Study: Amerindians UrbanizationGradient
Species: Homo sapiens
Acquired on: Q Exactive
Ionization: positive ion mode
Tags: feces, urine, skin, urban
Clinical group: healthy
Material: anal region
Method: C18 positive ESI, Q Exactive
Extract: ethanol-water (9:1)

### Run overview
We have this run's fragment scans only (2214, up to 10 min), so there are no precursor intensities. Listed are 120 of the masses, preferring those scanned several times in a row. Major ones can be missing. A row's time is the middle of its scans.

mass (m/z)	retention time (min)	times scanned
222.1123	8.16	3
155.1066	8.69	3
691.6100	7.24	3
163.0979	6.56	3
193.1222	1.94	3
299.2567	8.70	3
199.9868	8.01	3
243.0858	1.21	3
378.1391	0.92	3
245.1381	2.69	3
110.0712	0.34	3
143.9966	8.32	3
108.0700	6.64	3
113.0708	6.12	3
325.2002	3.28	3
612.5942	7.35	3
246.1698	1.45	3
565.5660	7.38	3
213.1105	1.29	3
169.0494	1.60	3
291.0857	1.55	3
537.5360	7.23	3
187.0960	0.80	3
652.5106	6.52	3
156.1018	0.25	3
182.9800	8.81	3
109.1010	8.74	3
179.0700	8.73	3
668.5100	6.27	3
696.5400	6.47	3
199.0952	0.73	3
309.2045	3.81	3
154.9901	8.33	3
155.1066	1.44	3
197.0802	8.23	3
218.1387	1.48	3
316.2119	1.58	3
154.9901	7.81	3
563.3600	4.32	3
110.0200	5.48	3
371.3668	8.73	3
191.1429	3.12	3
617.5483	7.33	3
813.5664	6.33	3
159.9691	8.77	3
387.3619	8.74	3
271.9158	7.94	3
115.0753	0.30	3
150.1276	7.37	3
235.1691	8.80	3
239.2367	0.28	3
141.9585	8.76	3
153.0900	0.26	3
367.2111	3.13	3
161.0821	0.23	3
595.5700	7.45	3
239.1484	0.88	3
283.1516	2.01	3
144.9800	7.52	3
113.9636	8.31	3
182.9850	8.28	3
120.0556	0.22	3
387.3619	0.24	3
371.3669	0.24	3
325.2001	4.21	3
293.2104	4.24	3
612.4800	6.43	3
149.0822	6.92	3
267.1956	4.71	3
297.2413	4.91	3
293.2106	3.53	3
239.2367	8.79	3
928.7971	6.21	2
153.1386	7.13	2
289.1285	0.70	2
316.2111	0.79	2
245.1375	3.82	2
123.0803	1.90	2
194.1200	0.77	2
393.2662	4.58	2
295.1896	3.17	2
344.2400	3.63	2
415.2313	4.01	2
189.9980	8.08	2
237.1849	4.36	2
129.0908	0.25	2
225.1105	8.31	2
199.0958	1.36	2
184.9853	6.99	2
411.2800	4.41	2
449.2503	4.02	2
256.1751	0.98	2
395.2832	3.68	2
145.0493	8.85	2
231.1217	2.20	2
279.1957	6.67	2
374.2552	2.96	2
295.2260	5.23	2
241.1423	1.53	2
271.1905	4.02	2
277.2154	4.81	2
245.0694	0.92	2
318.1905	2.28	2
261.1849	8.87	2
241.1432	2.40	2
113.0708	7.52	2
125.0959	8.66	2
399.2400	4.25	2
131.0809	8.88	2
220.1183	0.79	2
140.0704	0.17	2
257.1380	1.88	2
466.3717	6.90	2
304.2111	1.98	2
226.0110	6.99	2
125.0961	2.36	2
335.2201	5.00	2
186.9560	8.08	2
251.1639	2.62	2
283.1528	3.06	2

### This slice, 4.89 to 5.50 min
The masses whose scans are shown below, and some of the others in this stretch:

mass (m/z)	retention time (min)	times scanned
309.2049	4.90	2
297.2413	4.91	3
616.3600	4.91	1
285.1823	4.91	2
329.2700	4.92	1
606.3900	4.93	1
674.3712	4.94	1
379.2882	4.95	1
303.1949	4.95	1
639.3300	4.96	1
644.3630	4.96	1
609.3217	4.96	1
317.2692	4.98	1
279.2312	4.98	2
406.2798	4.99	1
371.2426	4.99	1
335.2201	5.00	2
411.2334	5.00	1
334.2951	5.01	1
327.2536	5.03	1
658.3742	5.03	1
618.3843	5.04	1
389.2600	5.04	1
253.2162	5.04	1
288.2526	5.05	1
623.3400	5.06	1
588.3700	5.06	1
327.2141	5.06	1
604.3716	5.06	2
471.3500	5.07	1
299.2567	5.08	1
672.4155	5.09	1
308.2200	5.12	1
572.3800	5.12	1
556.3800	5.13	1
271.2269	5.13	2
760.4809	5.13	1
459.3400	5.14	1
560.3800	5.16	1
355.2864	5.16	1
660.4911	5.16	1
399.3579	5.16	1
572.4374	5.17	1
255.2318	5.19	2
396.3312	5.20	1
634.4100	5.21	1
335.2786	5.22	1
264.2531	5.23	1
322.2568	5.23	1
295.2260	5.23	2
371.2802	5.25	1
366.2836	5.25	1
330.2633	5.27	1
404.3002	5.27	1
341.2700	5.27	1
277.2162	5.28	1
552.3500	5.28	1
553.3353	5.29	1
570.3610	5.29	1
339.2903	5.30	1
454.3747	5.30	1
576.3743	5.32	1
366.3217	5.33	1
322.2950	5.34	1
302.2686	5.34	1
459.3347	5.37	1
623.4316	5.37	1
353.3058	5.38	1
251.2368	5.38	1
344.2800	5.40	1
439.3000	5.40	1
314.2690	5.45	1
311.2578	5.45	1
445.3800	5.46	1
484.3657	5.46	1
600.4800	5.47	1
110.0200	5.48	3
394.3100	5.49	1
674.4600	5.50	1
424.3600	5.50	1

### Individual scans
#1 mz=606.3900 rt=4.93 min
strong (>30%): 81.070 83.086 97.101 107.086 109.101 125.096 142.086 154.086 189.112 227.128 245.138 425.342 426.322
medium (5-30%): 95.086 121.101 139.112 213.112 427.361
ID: By mass alone: 109.101 C8H13+, 107.086 C8H11+, 97.101 C7H13+, 95.086 C7H11+, 83.086 C6H11+, 81.070 C6H9+. Tentative formulas, best first: C36H52N3O5+ 0.10. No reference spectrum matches.

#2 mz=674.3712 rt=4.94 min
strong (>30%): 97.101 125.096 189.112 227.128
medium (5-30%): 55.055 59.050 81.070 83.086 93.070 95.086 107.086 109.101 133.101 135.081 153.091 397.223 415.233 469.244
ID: By mass alone: 109.101 C8H13+, 107.086 C8H11+, 97.101 C7H13+, 95.086 C7H11+, 93.070 C7H9+, 83.086 C6H11+, 81.070 C6H9+, 59.050 C3H7O+, 55.055 C4H7+. Tentative formulas, best first: C33H56NO13+ 0.15. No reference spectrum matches.

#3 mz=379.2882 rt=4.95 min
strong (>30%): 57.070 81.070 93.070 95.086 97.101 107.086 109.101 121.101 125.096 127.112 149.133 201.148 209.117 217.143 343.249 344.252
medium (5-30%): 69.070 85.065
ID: By mass alone: 149.133 C11H17+, 109.101 C8H13+, 107.086 C8H11+, 97.101 C7H13+, 95.086 C7H11+, 93.070 C7H9+, 85.065 C5H9O+, 81.070 C6H9+, 69.070 C5H9+, 57.070 C4H9+. No confident formula. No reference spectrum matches.

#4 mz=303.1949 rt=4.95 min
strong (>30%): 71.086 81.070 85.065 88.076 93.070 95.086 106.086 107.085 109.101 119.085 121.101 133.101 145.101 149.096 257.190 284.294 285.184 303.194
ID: Neutral losses: H2O to 285.184, CH2O2 to 257.190. By mass alone: 145.101 C11H13+, 119.085 C9H11+, 109.101 C8H13+, 107.085 C8H11+, 95.086 C7H11+, 93.070 C7H9+, 88.076 C4H10NO+, 85.065 C5H9O+, 81.070 C6H9+, 71.086 C5H11+. No confident formula. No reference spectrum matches.

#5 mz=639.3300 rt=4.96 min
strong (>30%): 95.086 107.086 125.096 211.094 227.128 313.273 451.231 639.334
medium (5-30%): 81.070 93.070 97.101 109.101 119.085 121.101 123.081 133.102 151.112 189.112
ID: By mass alone: 151.112 C10H15O+, 119.085 C9H11+, 109.101 C8H13+, 107.086 C8H11+, 97.101 C7H13+, 95.086 C7H11+, 93.070 C7H9+, 81.070 C6H9+. No confident formula. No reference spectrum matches.

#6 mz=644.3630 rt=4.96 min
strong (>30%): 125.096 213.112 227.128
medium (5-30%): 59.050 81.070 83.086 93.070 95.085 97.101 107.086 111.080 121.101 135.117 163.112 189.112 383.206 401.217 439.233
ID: By mass alone: 135.117 C10H15+, 107.086 C8H11+, 97.101 C7H13+, 95.085 C7H11+, 93.070 C7H9+, 83.086 C6H11+, 81.070 C6H9+, 59.050 C3H7O+. Tentative formulas, best first: C32H54NO12+ 0.47. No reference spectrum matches.

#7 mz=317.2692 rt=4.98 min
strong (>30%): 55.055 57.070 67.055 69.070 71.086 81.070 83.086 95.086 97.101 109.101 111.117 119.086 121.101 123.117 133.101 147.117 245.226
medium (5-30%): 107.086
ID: [M+H]+ of C18H36O4; probably 9,10-Dihydroxystearic acid, CCCCCCCCC(O)C(O)CCCCCCCC(=O)O or a near isomer. Class: Fatty Acyls.
Assigned peaks: 55.055 C4H7+; 57.070 C4H9+; 67.055 C5H7+; 69.070 C5H9+; 71.086 C5H11+; 81.070 C6H9+; 83.086 C6H11+; 95.086 C7H11+; 97.101 C7H13+; 107.086 C8H11+; 109.101 C8H13+; 111.117 C8H15+; 119.086 C9H11+; 123.117 C9H15+; 147.117 C11H15+; 245.226 C18H29+

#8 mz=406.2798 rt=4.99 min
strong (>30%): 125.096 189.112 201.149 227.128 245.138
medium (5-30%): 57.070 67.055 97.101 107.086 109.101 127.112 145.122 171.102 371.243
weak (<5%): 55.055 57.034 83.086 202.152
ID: Ion formula probably C20H40NO7+.
Assigned peaks: 57.034 C3H5O+; 57.070 C4H9+; 67.055 C5H7+; 83.086 C6H11+; 97.101 C7H13+; 107.086 C8H11+; 109.101 C8H13+; 127.112 C8H15O+; 145.122 C8H17O2+; 171.102 C9H15O3+; 189.112 C9H17O4+; 201.149 C11H21O3+; 245.138 C12H21O5+; 371.243 C20H35O6+

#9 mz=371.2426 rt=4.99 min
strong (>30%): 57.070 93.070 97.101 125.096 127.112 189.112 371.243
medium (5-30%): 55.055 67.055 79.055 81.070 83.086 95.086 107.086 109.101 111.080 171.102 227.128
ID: Ion formula probably C20H35O6+.
Assigned peaks: 55.055 C4H7+; 57.070 C4H9+; 67.055 C5H7+; 79.055 C6H7+; 81.070 C6H9+; 83.086 C6H11+; 93.070 C7H9+; 95.086 C7H11+; 97.101 C7H13+; 107.086 C8H11+; 109.101 C8H13+; 111.080 C7H11O+; 127.112 C8H15O+; 171.102 C9H15O3+; 189.112 C9H17O4+; 227.128 C12H19O4+; 371.243 C20H35O6+ precursor

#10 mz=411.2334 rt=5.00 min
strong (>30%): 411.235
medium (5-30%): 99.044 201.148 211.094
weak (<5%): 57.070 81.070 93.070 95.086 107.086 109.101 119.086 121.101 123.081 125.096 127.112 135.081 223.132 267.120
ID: Ion formula probably C20H36NaO7+.
Assigned peaks: 57.070 C4H9+; 81.070 C6H9+; 93.070 C7H9+; 95.086 C7H11+; 99.044 C5H7O2+; 107.086 C8H11+; 109.101 C8H13+; 119.086 C9H11+; 127.112 C8H15O+; 201.148 C11H21O3+; 211.094 C9H16NaO4+; 223.132 C13H19O3+; 267.120 C12H20NaO5+; 411.235 C20H36NaO7+ precursor

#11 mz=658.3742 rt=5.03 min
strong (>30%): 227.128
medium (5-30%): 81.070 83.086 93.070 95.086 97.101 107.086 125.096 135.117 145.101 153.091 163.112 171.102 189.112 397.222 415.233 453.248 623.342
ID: By mass alone: 171.102 C9H15O3+, 145.101 C11H13+, 135.117 C10H15+, 107.086 C8H11+, 97.101 C7H13+, 95.086 C7H11+, 93.070 C7H9+, 83.086 C6H11+, 81.070 C6H9+. No confident formula. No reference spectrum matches.

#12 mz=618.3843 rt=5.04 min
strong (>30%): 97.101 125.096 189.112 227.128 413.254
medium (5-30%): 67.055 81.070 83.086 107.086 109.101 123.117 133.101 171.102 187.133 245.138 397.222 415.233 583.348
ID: Ion formula probably C31H56NO11+.
Assigned peaks: 67.055 C5H7+; 81.070 C6H9+; 83.086 C6H11+; 97.101 C7H13+; 107.086 C8H11+; 109.101 C8H13+; 123.117 C9H15+; 171.102 C9H15O3+; 187.133 C10H19O3+; 189.112 C9H17O4+; 227.128 C12H19O4+; 245.138 C12H21O5+; 397.222 C21H33O7+; 413.254 C22H37O7+; 415.233 C21H35O8+; 583.348 C31H51O10+

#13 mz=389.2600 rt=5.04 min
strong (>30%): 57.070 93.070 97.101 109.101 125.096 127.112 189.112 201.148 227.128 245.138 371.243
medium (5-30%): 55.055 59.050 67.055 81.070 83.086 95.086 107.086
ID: By mass alone: 109.101 C8H13+, 107.086 C8H11+, 97.101 C7H13+, 95.086 C7H11+, 93.070 C7H9+, 83.086 C6H11+, 81.070 C6H9+, 67.055 C5H7+, 59.050 C3H7O+, 57.070 C4H9+, 55.055 C4H7+. No confident formula. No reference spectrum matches.

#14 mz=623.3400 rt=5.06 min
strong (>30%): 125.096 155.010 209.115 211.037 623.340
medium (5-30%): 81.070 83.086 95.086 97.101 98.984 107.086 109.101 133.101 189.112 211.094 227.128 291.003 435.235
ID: Likely formula C31H52O11 ([M+Na]+, ion C31H52NaO11+). This scan alone may not settle the call.
Assigned peaks: 81.070 C6H9+; 83.086 C6H11+; 95.086 C7H11+; 97.101 C7H13+; 107.086 C8H11+; 109.101 C8H13+; 189.112 C9H17O4+; 209.115 C10H18NaO3+; 211.094 C9H16NaO4+; 227.128 C12H19O4+; 623.340 C31H52NaO11+ precursor

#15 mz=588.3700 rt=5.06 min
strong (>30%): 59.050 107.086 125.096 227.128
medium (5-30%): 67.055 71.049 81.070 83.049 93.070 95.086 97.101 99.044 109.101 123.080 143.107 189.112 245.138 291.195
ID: Likely formula C30H50O10 ([M+NH4]+, ion C30H54NO10+).
Assigned peaks: 59.050 C3H7O+; 67.055 C5H7+; 71.049 C4H7O+; 81.070 C6H9+; 83.049 C5H7O+; 93.070 C7H9+; 95.086 C7H11+; 97.101 C7H13+; 99.044 C5H7O2+; 107.086 C8H11+; 109.101 C8H13+; 143.107 C8H15O2+; 189.112 C9H17O4+; 227.128 C12H19O4+; 245.138 C12H21O5+; 291.195 C18H27O3+

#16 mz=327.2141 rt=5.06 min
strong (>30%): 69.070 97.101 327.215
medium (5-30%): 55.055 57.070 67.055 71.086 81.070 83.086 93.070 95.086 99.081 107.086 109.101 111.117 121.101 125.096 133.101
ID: Ion formula probably C16H32NaO5+.
Assigned peaks: 55.055 C4H7+; 57.070 C4H9+; 67.055 C5H7+; 69.070 C5H9+; 71.086 C5H11+; 81.070 C6H9+; 83.086 C6H11+; 93.070 C7H9+; 95.086 C7H11+; 97.101 C7H13+; 99.081 C6H11O+; 107.086 C8H11+; 109.101 C8H13+; 111.117 C8H15+; 327.215 C16H32NaO5+ precursor

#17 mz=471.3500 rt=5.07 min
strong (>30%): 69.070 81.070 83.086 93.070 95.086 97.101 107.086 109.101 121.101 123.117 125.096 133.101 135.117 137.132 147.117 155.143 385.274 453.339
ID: Neutral losses: H2O to 453.339. By mass alone: 147.117 C11H15+, 137.132 C10H17+, 135.117 C10H15+, 123.117 C9H15+, 109.101 C8H13+, 107.086 C8H11+, 97.101 C7H13+, 95.086 C7H11+, 93.070 C7H9+, 83.086 C6H11+, 81.070 C6H9+, 69.070 C5H9+. Tentative formulas, best first: C27H51O4S+ 0.47. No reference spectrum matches.

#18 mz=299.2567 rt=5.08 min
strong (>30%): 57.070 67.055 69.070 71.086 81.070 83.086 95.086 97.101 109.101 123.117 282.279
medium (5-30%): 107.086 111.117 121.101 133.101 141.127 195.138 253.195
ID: Likely formula C18H34O3 ([M+H]+, ion C18H35O3+).
Assigned peaks: 57.070 C4H9+; 67.055 C5H7+; 69.070 C5H9+; 71.086 C5H11+; 81.070 C6H9+; 83.086 C6H11+; 95.086 C7H11+; 97.101 C7H13+; 107.086 C8H11+; 109.101 C8H13+; 111.117 C8H15+; 123.117 C9H15+; 141.127 C9H17O+
Ranked candidates for C18H34O3 [M+H]+: 9-Oxooctadecanoic acid, CCCCCCCCCC(=O)CCCCCCCC(=O)O, p=0.46; 10-Oxooctadecanoic acid, CCCCCCCCC(=O)CCCCCCCCC(=O)O, p=0.05; FA 18:1+1O, CCCCCCCCC1OC1CCCCCCCC(=O)O, p=0.04; not listed, p=0.45

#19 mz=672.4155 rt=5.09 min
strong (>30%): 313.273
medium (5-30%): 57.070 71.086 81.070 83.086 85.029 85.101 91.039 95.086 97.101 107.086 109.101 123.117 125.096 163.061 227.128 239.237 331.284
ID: Ion formula probably C31H62NO14+.
Assigned peaks: 57.070 C4H9+; 71.086 C5H11+; 81.070 C6H9+; 83.086 C6H11+; 85.029 C4H5O2+; 85.101 C6H13+; 91.039 C3H7O3+; 95.086 C7H11+; 97.101 C7H13+; 107.086 C8H11+; 109.101 C8H13+; 123.117 C9H15+; 163.061 C6H11O5+; 227.128 C12H19O4+; 239.237 C16H31O+; 313.273 C19H37O3+; 331.284 C19H39O4+

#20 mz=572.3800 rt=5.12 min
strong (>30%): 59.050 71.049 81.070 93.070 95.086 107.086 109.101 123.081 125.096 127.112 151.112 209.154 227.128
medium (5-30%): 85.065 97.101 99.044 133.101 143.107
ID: Likely formula C30H50O9 ([M+NH4]+, ion C30H54NO9+). This scan alone may not settle the call.
Assigned peaks: 59.050 C3H7O+; 71.049 C4H7O+; 81.070 C6H9+; 85.065 C5H9O+; 93.070 C7H9+; 95.086 C7H11+; 97.101 C7H13+; 99.044 C5H7O2+; 107.086 C8H11+; 109.101 C8H13+; 127.112 C8H15O+; 143.107 C8H15O2+; 151.112 C10H15O+; 209.154 C13H21O2+; 227.128 C12H19O4+

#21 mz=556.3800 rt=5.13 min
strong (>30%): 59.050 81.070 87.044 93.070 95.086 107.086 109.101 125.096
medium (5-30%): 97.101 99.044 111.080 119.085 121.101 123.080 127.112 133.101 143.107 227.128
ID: By mass alone: 119.085 C9H11+, 109.101 C8H13+, 107.086 C8H11+, 97.101 C7H13+, 95.086 C7H11+, 93.070 C7H9+, 87.044 C4H7O2+, 81.070 C6H9+, 59.050 C3H7O+. Tentative formulas, best first: C37H50NO3+ 0.08. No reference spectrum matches.

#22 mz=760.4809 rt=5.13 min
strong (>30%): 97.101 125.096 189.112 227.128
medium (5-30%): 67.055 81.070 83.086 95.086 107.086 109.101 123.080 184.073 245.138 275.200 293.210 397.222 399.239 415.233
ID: Likely formula C39H66O13 ([M+NH4]+, ion C39H70NO13+).
Assigned peaks: 67.055 C5H7+; 81.070 C6H9+; 83.086 C6H11+; 95.086 C7H11+; 97.101 C7H13+; 107.086 C8H11+; 109.101 C8H13+; 189.112 C9H17O4+; 227.128 C12H19O4+; 245.138 C12H21O5+; 275.200 C18H27O2+; 293.210 C18H29O3+; 397.222 C21H33O7+; 399.239 C21H35O7+; 415.233 C21H35O8+

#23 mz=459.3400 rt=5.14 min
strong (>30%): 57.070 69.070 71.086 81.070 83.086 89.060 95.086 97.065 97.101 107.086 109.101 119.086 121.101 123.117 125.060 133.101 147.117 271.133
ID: By mass alone: 147.117 C11H15+, 123.117 C9H15+, 119.086 C9H11+, 109.101 C8H13+, 107.086 C8H11+, 97.101 C7H13+, 97.065 C6H9O+, 95.086 C7H11+, 89.060 C4H9O2+, 83.086 C6H11+, 81.070 C6H9+, 71.086 C5H11+, 69.070 C5H9+, 57.070 C4H9+. Possible markers: 89.060 (polyethylene glycol unit). No confident formula. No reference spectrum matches.

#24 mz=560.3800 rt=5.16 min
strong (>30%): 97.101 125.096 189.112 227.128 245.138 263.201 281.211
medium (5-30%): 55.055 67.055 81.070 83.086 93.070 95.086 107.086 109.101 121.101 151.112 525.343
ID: Neutral losses: H2O + NH3 to 525.343. By mass alone: 109.101 C8H13+, 107.086 C8H11+, 97.101 C7H13+, 95.086 C7H11+, 93.070 C7H9+, 83.086 C6H11+, 81.070 C6H9+, 67.055 C5H7+, 55.055 C4H7+. Tentative formulas, best first: C29H54NO9+ 0.39. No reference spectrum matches.

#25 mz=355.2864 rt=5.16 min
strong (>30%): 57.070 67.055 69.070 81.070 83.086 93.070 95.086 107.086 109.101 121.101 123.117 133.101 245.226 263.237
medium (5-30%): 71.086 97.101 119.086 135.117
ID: Likely formula C21H38O4 ([M+H]+, ion C21H39O4+).
Assigned peaks: 57.070 C4H9+; 67.055 C5H7+; 69.070 C5H9+; 71.086 C5H11+; 81.070 C6H9+; 83.086 C6H11+; 93.070 C7H9+; 95.086 C7H11+; 97.101 C7H13+; 107.086 C8H11+; 109.101 C8H13+; 119.086 C9H11+; 123.117 C9H15+; 135.117 C10H15+; 245.226 C18H29+; 263.237 C18H31O+

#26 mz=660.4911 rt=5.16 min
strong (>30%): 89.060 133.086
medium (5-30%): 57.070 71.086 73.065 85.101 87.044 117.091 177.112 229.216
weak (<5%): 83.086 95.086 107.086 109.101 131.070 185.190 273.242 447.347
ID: Tentatively CCCCCCCCCCOCCOCCOCCOCCOCCOCCOCCOCCOCCOCCOCCO or a related isomer (C32H66O12, [M+NH4]+). Class: Organooxygen compounds.
Assigned peaks: 57.070 C4H9+; 71.086 C5H11+; 73.065 C4H9O+; 83.086 C6H11+; 85.101 C6H13+; 87.044 C4H7O2+; 89.060 C4H9O2+; 117.091 C6H13O2+; 177.112 C8H17O4+; 229.216 C14H29O2+

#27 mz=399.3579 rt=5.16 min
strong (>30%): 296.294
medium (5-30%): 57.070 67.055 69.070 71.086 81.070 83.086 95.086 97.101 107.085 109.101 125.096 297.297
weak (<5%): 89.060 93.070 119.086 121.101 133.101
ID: [M+H]+ of C23H46N2O3; probably pendecamaine, CCCCCCCCCCCCCCCC(=O)NCCC[N+](C)(C)CC(=O)[O-] or a near isomer. Class: Carboxylic acids and derivatives.
Assigned peaks: 57.070 C4H9+; 67.055 C5H7+; 69.070 C5H9+; 71.086 C5H11+; 81.070 C6H9+; 83.086 C6H11+; 93.070 C7H9+; 95.086 C7H11+; 97.101 C7H13+; 107.085 C8H11+; 109.101 C8H13+; 119.086 C9H11+; 296.294 C19H38NO+

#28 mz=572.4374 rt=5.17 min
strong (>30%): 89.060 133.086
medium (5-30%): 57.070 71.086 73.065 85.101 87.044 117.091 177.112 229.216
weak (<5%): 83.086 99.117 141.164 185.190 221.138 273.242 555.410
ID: Tentatively CCCCCCCCCCOCCOCCOCCOCCOCCOCCOCCOCCOCCO or a related isomer (C28H58O10, [M+NH4]+). Class: Organooxygen compounds.
Assigned peaks: 57.070 C4H9+; 71.086 C5H11+; 73.065 C4H9O+; 85.101 C6H13+; 87.044 C4H7O2+; 89.060 C4H9O2+; 117.091 C6H13O2+; 177.112 C8H17O4+; 229.216 C14H29O2+

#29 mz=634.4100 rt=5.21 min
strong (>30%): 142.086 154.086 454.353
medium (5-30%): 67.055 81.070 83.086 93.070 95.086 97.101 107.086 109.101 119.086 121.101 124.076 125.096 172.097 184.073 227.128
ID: By mass alone: 172.097 C8H14NO3+, 142.086 C7H12NO2+, 119.086 C9H11+, 109.101 C8H13+, 107.086 C8H11+, 97.101 C7H13+, 95.086 C7H11+, 93.070 C7H9+, 83.086 C6H11+, 81.070 C6H9+, 67.055 C5H7+. Tentative formulas, best first: C39H56NO6+ 0.48. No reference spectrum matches.

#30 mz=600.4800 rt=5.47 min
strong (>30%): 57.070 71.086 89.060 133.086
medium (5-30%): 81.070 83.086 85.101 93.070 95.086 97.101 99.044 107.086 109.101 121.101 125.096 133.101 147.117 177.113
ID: By mass alone: 147.117 C11H15+, 109.101 C8H13+, 107.086 C8H11+, 99.044 C5H7O2+, 97.101 C7H13+, 95.086 C7H11+, 93.070 C7H9+, 89.060 C4H9O2+, 85.101 C6H13+, 83.086 C6H11+, 81.070 C6H9+, 71.086 C5H11+, 57.070 C4H9+. Possible markers: 89.060 (polyethylene glycol unit). Tentative formulas, best first: C34H66NO7+ 0.32. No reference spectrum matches.

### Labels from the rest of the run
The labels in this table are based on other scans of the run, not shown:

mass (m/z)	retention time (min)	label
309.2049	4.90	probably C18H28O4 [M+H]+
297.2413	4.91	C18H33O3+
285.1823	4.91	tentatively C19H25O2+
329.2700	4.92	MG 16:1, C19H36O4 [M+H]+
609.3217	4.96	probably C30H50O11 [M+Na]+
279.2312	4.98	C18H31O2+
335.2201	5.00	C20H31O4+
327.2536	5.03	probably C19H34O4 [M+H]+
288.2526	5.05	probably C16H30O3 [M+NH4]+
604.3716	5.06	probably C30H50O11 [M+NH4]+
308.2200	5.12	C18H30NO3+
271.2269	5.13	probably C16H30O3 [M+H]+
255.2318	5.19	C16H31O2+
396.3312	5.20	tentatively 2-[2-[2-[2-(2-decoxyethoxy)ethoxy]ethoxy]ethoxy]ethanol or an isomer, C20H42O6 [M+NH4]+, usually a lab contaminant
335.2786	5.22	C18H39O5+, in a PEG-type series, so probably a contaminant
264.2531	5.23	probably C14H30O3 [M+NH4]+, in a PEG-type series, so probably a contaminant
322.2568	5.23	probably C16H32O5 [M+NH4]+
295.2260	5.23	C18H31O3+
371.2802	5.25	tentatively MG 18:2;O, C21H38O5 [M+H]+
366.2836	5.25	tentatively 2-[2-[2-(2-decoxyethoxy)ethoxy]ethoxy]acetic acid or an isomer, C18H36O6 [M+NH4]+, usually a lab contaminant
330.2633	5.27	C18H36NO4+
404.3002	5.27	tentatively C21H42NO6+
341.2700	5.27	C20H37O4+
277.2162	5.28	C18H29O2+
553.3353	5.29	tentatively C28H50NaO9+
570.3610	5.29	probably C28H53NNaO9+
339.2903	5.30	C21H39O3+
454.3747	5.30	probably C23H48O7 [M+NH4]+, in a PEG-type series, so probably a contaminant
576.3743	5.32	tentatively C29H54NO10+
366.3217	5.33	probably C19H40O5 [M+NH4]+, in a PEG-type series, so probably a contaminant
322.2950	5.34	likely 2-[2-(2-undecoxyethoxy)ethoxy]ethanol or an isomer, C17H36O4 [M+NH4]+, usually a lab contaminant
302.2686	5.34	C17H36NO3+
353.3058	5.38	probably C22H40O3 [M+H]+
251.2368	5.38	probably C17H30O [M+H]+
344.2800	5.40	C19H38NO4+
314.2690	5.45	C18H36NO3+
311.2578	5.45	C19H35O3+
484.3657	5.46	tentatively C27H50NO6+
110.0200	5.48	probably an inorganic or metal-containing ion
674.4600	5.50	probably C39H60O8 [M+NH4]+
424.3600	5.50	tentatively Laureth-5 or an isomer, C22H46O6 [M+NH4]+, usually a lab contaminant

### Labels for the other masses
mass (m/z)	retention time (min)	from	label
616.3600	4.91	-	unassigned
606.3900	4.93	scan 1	unassigned
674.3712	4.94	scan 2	unassigned
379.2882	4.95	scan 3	unassigned
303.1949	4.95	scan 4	unassigned
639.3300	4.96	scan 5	unassigned
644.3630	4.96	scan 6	unassigned
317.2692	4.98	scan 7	likely 9,10-Dihydroxystearic acid or an isomer, C18H36O4 [M+H]+
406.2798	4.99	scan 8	tentatively C20H40NO7+
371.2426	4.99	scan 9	tentatively C20H35O6+
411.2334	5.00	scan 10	tentatively C20H36NaO7+
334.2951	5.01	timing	probably [M+NH4]+ of the molecule that gives 317.2692 (likely 9,10-Dihydroxystearic acid or an isomer)
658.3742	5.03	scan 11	unassigned
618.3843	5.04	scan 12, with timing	probably [M+NH4]+ of the molecule that gives 623.3400 (C31H52O11)
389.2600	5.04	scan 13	unassigned
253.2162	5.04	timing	probably [M+H-H2O]+ of the molecule that gives 288.2526 (C16H30O3)
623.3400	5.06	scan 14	probably C31H52O11 [M+Na]+
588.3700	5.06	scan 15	probably C30H50O10 [M+NH4]+
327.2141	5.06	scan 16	tentatively C16H32NaO5+
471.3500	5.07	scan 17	unassigned
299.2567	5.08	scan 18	probably C18H34O3 [M+H]+
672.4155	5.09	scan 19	tentatively C31H62NO14+
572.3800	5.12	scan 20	probably C30H50O9 [M+NH4]+
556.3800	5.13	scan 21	unassigned
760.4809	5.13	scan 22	probably C39H66O13 [M+NH4]+
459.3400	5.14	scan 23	unassigned
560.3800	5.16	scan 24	unassigned
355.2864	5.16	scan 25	probably C21H38O4 [M+H]+
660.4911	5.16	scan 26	tentatively CCCCCCCCCCOCCOCCOCCOCCOCCOCCOCCOCCOCCOCCOCCO or an isomer, C32H66O12 [M+NH4]+, usually a lab contaminant
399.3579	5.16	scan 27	likely pendecamaine or an isomer, C23H46N2O3 [M+H]+, usually a lab contaminant
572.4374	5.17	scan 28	tentatively CCCCCCCCCCOCCOCCOCCOCCOCCOCCOCCOCCOCCO or an isomer, C28H58O10 [M+NH4]+, usually a lab contaminant
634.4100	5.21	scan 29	unassigned
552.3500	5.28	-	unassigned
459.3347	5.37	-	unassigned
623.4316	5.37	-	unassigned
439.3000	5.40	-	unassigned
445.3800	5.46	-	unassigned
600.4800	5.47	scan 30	unassigned
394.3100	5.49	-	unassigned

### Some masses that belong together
- At 4.98 min, 2 masses probably come from one molecule, likely 9,10-Dihydroxystearic acid or an isomer (C18H36O4): 317.2692 [M+H]+ and 334.2951 [M+NH4]+.
- At 5.05 min, 2 masses probably come from one molecule, C16H30O3: 288.2526 [M+NH4]+ and 253.2162 [M+H-H2O]+.
- At 5.06 min, 2 masses probably come from one molecule, C31H52O11: 623.3400 [M+Na]+ and 618.3843 [M+NH4]+.